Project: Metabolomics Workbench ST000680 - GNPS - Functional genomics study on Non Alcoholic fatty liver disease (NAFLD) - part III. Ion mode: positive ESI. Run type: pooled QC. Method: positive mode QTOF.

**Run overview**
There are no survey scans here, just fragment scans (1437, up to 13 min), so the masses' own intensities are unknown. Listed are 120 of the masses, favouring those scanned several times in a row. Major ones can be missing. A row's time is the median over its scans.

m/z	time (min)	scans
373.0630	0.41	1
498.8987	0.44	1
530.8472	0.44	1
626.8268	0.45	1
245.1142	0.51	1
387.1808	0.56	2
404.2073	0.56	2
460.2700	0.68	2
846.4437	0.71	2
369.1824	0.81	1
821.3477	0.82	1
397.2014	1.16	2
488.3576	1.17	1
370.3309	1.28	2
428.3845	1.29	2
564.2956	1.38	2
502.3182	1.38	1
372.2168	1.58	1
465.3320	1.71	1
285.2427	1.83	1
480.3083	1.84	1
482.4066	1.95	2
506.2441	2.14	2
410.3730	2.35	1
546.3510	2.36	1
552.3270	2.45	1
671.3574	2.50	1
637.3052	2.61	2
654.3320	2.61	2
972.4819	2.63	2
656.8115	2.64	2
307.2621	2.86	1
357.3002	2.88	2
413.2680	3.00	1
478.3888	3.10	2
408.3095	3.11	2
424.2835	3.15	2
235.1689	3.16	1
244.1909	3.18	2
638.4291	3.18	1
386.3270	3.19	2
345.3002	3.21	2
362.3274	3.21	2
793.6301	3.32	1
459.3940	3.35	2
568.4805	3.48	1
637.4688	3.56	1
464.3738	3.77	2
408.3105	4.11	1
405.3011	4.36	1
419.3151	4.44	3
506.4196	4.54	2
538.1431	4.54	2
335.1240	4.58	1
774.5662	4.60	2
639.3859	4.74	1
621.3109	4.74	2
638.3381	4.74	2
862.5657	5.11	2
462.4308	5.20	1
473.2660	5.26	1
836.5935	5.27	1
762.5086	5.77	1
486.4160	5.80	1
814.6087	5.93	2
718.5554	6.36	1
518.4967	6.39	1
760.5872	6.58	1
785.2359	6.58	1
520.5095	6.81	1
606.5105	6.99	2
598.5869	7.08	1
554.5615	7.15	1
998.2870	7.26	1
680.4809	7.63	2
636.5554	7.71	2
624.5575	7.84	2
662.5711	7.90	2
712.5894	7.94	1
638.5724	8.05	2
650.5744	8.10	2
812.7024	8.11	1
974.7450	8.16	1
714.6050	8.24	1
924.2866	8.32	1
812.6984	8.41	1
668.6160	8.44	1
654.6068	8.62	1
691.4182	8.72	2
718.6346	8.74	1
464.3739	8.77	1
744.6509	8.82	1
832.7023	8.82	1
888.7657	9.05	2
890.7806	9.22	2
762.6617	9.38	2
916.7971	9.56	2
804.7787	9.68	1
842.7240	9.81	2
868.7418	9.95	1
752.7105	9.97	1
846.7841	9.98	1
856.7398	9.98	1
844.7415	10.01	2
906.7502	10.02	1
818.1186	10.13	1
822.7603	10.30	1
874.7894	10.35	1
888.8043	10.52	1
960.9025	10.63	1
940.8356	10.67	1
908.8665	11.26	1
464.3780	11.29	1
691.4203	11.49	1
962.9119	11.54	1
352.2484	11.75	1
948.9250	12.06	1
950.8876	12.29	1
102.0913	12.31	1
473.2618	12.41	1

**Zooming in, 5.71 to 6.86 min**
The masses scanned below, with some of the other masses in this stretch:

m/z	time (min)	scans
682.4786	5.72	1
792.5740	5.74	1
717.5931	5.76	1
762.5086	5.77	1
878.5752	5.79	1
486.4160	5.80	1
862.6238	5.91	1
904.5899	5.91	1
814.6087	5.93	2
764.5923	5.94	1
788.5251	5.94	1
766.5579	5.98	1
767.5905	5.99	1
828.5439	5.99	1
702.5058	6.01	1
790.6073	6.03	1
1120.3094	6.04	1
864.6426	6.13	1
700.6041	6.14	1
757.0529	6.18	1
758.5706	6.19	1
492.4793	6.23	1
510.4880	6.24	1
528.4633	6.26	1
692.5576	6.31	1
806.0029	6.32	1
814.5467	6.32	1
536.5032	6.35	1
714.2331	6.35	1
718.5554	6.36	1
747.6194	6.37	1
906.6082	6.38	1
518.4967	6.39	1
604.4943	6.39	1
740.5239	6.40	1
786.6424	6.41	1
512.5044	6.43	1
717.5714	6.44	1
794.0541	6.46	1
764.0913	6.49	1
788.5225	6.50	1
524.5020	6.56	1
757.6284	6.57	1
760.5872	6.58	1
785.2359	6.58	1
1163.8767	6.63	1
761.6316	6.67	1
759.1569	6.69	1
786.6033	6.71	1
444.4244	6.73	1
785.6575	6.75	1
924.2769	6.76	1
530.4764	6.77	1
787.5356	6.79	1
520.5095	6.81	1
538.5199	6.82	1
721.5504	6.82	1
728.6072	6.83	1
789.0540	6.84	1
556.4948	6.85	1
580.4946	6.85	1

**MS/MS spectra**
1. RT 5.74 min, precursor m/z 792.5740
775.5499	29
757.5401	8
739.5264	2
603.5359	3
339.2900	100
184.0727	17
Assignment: Likely formula C42H79O10P ([M+NH4]+, ion C42H83NO10P+). Class: Glycerophospholipids.
Peaks:
  775.5499 = C42H80O10P+ (NH3 lost)
  757.5401 = C42H78O9P+ (H2O + NH3 lost)
  339.2900 = C21H39O3+
  184.0727 = C5H15NO4P+

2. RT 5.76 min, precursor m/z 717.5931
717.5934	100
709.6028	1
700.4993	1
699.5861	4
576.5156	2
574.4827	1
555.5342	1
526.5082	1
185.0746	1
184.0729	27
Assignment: Lipid: SM 35:1;O2 (C40H81N2O6P, [M+H]+).
Peaks:
  717.5934 = C40H82N2O6P+ precursor
  576.5156 = C33H71NO4P+
  184.0729 = C5H15NO4P+

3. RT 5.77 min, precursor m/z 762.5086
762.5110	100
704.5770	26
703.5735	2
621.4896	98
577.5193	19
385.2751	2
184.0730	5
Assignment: Level 3: PE 38:7 | C43H72NO8P | [M+H]+.
Peaks:
  762.5110 = C43H73NO8P+ precursor
  621.4896 = C41H65O4+
  577.5193 = C37H69O4+

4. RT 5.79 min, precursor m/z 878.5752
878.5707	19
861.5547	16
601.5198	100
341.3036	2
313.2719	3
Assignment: Likely formula C45H81O13P ([M+NH4]+, ion C45H85NO13P+). Class: Glycerophospholipids.
Peaks:
  878.5707 = C45H85NO13P+ precursor
  861.5547 = C45H82O13P+ (NH3 lost)
  601.5198 = C39H69O4+

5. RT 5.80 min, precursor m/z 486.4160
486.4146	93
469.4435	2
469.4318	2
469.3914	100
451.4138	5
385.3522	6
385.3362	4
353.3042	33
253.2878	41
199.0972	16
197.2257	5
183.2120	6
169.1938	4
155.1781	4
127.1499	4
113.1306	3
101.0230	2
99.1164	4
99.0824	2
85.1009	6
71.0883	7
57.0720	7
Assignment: Likely formula C28H52O5 ([M+NH4]+, ion C28H56NO5+).
Peaks:
  486.4146 = C28H56NO5+ precursor
  469.3914 = C28H53O5+ (NH3 lost)
  353.3042 = C22H41O3+
  253.2878 = C18H37+
  199.0972 = C10H15O4+
  197.2257 = C14H29+
  183.2120 = C13H27+
  99.1164 = C7H15+
  85.1009 = C6H13+

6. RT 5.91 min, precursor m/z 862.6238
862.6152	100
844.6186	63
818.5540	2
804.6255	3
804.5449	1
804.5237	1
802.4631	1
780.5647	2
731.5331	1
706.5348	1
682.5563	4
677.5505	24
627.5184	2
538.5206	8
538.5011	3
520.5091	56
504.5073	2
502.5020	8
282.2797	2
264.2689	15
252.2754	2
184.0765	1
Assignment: [M+H]+ of C46H87NO13. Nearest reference: Hex2Cer 18:1;O2/16:0; the fit is partial. Compound class: dihexosylceramide.
Peaks:
  862.6152 = C46H88NO13+ precursor
  844.6186 = C46H86NO12+ (H2O lost)
  804.5449 = C42H78NO13+ (C4H10 lost)
  538.5206 = C34H68NO3+
  520.5091 = C34H66NO2+
  282.2797 = C18H36NO+
  264.2689 = C18H34N+

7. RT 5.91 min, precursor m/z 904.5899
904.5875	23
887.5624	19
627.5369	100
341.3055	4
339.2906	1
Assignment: Likely formula C47H83O13P ([M+NH4]+, ion C47H87NO13P+). Class: Glycerophospholipids.
Peaks:
  904.5875 = C47H87NO13P+ precursor
  887.5624 = C47H84O13P+ (NH3 lost)
  627.5369 = C41H71O4+
  341.3055 = C21H41O3+

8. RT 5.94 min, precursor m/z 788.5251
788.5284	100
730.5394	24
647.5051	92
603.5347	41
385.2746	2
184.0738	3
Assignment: Lipid: PE 40:8 (C45H74NO8P, [M+H]+).
Peaks:
  788.5284 = C45H75NO8P+ precursor
  647.5051 = C43H67O4+
  603.5347 = C39H71O4+

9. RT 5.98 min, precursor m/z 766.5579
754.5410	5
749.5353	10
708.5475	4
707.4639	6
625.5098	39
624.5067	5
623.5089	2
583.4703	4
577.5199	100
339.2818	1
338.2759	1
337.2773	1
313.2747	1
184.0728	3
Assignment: [M+NH4]+ of PG 34:1, C40H77O10P (rule-based lipid annotation).
Peaks:
  749.5353 = C40H78O10P+ (NH3 lost)
  577.5199 = C37H69O4+

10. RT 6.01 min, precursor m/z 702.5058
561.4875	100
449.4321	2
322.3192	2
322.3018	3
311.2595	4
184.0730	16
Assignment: The ion is C38H73NO8P+. Class: Glycerophospholipids.
Peaks:
  561.4875 = C36H65O4+
  184.0730 = C5H15NO4P+

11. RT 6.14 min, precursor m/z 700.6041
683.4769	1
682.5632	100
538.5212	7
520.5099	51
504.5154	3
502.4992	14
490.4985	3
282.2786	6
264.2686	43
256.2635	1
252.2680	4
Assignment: Candidate ion formulas, none certain: C41H83NO5P+ 0.12.

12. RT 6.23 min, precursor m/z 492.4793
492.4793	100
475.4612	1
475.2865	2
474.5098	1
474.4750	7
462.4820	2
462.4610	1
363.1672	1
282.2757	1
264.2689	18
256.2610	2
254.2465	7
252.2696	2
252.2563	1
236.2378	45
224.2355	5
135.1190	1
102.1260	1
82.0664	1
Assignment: The ion is C32H62NO2+. Class: Sphingolipids.
Peaks:
  492.4793 = C32H62NO2+ precursor
  264.2689 = C18H34N+
  254.2465 = C16H32NO+
  252.2696 = C17H34N+
  236.2378 = C16H30N+

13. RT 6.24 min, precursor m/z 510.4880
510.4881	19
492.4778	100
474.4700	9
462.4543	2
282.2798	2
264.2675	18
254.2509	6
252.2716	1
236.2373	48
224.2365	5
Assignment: Tentatively the lipid Cer 32:1;O2 (C32H63NO3, [M+H]+).
Peaks:
  510.4881 = C32H64NO3+ precursor
  492.4778 = C32H62NO2+ (H2O lost)
  474.4700 = C32H60NO+ (2 H2O lost)
  264.2675 = C18H34N+
  236.2373 = C16H30N+
  224.2365 = C15H30N+

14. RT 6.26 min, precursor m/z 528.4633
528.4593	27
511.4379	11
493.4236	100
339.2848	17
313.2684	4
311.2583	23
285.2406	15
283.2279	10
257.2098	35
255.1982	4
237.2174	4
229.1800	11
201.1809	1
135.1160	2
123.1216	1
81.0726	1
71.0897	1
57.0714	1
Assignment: [M+NH4]+ of DG 28:1, C31H58O5 (rule-based lipid annotation).
Peaks:
  528.4593 = C31H62NO5+ precursor
  511.4379 = C31H59O5+ (NH3 lost)
  493.4236 = C31H57O4+ (H2O + NH3 lost)
  311.2583 = C19H35O3+
  285.2406 = C17H33O3+
  283.2279 = C17H31O3+
  257.2098 = C15H29O3+
  229.1800 = C13H25O3+

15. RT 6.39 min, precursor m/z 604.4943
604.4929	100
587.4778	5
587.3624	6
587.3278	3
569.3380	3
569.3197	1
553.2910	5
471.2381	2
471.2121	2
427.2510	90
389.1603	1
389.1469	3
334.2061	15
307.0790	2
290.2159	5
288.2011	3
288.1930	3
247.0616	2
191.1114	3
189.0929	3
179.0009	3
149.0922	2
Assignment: Ion formula probably C35H67NNaO5+. Another ion of the same compound would help confirm this. Much of the strong signal is not assigned to this ion.

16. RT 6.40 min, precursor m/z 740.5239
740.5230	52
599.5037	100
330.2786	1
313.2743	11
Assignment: The ion is C41H75NO8P+. Class: Glycerophospholipids.
Peaks:
  740.5230 = C41H75NO8P+ precursor
  599.5037 = C39H67O4+
  313.2743 = C19H37O3+

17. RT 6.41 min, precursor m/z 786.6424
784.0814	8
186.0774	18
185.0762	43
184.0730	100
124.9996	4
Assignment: Formula only (level 4): ion C45H89NO7P+; adduct uncertain.
Peaks:
  184.0730 = C5H15NO4P+

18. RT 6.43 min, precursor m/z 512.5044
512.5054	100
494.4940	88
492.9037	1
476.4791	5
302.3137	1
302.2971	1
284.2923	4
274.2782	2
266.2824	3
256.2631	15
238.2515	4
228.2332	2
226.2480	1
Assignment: [M+H]+ of Cer 32:0;O2, C32H65NO3.
Peaks:
  512.5054 = C32H66NO3+ precursor
  494.4940 = C32H64NO2+ (H2O lost)
  256.2631 = C16H34NO+
  238.2515 = C16H32N+

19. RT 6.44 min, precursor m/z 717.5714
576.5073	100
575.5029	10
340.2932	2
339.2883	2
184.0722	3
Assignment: Candidate ion formulas, none certain: C44H77O7+ 0.10.

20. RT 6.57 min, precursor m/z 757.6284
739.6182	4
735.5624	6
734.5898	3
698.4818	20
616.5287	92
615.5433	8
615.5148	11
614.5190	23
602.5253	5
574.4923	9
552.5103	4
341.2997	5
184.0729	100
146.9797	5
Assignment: Tentatively the lipid SM 38:2;O2 (C43H85N2O6P, [M+H]+).
Peaks:
  615.5148 = C36H72O5P+
  602.5253 = C35H73NO4P+
  184.0729 = C5H15NO4P+

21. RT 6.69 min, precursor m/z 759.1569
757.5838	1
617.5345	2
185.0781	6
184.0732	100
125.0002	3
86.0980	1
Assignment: Candidate ion formulas, none certain: C36H32NaO17+ 0.10.

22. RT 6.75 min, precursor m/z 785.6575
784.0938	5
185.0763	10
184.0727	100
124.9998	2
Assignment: [M+H]+ of SM 40:2;O2, C45H89N2O6P.
Peaks:
  184.0727 = C5H15NO4P+

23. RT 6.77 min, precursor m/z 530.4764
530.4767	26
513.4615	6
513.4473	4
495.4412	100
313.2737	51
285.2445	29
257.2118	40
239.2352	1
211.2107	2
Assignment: The ion is C31H64NO5+. Class: Glycerolipids.
Peaks:
  530.4767 = C31H64NO5+ precursor
  495.4412 = C31H59O4+ (H2O + NH3 lost)
  313.2737 = C19H37O3+
  257.2118 = C15H29O3+

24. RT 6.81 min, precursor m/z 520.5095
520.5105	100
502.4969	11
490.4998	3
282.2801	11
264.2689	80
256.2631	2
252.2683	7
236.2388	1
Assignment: The ion is C34H66NO2+. Class: Sphingolipids.
Peaks:
  520.5105 = C34H66NO2+ precursor
  502.4969 = C34H64NO+ (H2O lost)
  490.4998 = C33H64NO+ (CH2O lost)
  282.2801 = C18H36NO+
  264.2689 = C18H34N+
  252.2683 = C17H34N+

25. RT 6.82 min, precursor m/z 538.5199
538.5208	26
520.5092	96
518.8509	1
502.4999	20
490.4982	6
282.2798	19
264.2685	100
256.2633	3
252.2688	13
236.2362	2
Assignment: ceramide; Cer 18:1;O2/16:0; C34H67NO3; [M+H]+.
Peaks:
  538.5208 = C34H68NO3+ precursor
  520.5092 = C34H66NO2+ (H2O lost)
  502.4999 = C34H64NO+ (2 H2O lost)
  490.4982 = C33H64NO+ (CH4O2 lost)
  282.2798 = C18H36NO+
  264.2685 = C18H34N+
  252.2688 = C17H34N+

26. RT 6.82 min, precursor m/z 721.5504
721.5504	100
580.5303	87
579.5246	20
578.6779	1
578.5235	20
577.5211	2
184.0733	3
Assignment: Candidate ion formulas, none certain: C38H78N2O8P+ 0.26. Neutral losses: C2H8NO4P to 580.5303.

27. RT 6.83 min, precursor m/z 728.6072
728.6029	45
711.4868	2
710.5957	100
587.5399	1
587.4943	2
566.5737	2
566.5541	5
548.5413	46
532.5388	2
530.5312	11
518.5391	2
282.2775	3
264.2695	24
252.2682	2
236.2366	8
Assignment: Likely formula C42H81NO8 ([M+H]+, ion C42H82NO8+). Class: Sphingolipids.
Peaks:
  728.6029 = C42H82NO8+ precursor
  710.5957 = C42H80NO7+ (H2O lost)
  566.5541 = C36H72NO3+
  548.5413 = C36H70NO2+
  530.5312 = C36H68NO+
  264.2695 = C18H34N+
  236.2366 = C16H30N+

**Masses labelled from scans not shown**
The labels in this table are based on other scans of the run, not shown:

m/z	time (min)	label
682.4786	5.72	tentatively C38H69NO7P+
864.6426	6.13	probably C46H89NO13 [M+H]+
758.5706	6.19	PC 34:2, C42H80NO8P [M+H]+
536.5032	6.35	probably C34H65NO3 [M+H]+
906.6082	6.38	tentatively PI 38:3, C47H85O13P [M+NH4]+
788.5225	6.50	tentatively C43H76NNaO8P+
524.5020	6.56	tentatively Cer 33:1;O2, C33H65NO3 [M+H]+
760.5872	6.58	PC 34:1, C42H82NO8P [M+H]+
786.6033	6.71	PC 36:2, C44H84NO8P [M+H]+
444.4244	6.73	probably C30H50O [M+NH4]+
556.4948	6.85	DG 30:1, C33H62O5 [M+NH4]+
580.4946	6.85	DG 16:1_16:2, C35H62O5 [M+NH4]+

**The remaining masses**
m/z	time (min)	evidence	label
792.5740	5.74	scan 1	probably C42H79O10P [M+NH4]+
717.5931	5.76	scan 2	SM 35:1;O2, C40H81N2O6P [M+H]+
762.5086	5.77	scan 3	PE 38:7, C43H72NO8P [M+H]+
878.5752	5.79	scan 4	probably C45H81O13P [M+NH4]+
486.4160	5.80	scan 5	probably C28H52O5 [M+NH4]+
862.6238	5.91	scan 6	tentatively Hex2Cer 18:1;O2/16:0 or an isomer, C46H87NO13 [M+H]+
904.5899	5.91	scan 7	probably C47H83O13P [M+NH4]+
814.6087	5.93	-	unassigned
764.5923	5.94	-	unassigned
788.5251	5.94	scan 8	PE 40:8, C45H74NO8P [M+H]+
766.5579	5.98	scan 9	PG 34:1 or its isomer BMP, C40H77O10P [M+NH4]+
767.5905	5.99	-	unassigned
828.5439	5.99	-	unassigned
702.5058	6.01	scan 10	C38H73NO8P+
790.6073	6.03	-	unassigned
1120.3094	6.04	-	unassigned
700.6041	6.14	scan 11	unassigned
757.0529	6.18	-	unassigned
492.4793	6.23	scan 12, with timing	probably [M+H-H2O]+ of the molecule that gives 510.4880 (tentatively Cer 32:1;O2)
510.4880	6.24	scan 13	tentatively Cer 32:1;O2, C32H63NO3 [M+H]+
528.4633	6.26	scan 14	DG 28:1, C31H58O5 [M+NH4]+
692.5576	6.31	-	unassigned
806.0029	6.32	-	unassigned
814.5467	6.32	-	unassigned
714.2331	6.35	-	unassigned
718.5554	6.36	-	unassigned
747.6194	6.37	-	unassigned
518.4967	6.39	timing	probably [M+H-H2O]+ of the molecule that gives 536.5032 (C34H65NO3)
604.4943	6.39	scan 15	tentatively C35H67NNaO5+ (the spectrum may be mixed)
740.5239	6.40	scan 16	C41H75NO8P+
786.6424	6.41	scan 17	C45H89NO7P+
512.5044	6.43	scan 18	Cer 32:0;O2, C32H65NO3 [M+H]+
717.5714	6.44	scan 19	unassigned
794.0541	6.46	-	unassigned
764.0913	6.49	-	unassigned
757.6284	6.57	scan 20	tentatively SM 38:2;O2, C43H85N2O6P [M+H]+
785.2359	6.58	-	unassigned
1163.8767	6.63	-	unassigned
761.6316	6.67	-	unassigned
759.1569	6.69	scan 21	unassigned
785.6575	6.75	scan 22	SM 40:2;O2, C45H89N2O6P [M+H]+
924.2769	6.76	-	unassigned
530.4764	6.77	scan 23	C31H64NO5+
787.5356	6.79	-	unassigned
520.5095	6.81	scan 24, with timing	probably [M+H-H2O]+ of the molecule that gives 538.5199 (Cer 18:1;O2/16:0)
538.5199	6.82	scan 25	Cer 18:1;O2/16:0, C34H67NO3 [M+H]+
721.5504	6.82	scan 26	unassigned
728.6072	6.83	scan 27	probably C42H81NO8 [M+H]+
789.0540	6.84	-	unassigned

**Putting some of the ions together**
- At 6.24 min, 2 masses probably come from one molecule, tentatively Cer 32:1;O2 (C32H63NO3): 510.4880 [M+H]+ and 492.4793 [M+H-H2O]+.
- At 6.35 min, 2 masses probably come from one molecule, C34H65NO3: 536.5032 [M+H]+ and 518.4967 [M+H-H2O]+.
- At 6.82 min, 2 masses probably come from one molecule, Cer 18:1;O2/16:0 (C34H67NO3): 538.5199 [M+H]+ and 520.5095 [M+H-H2O]+.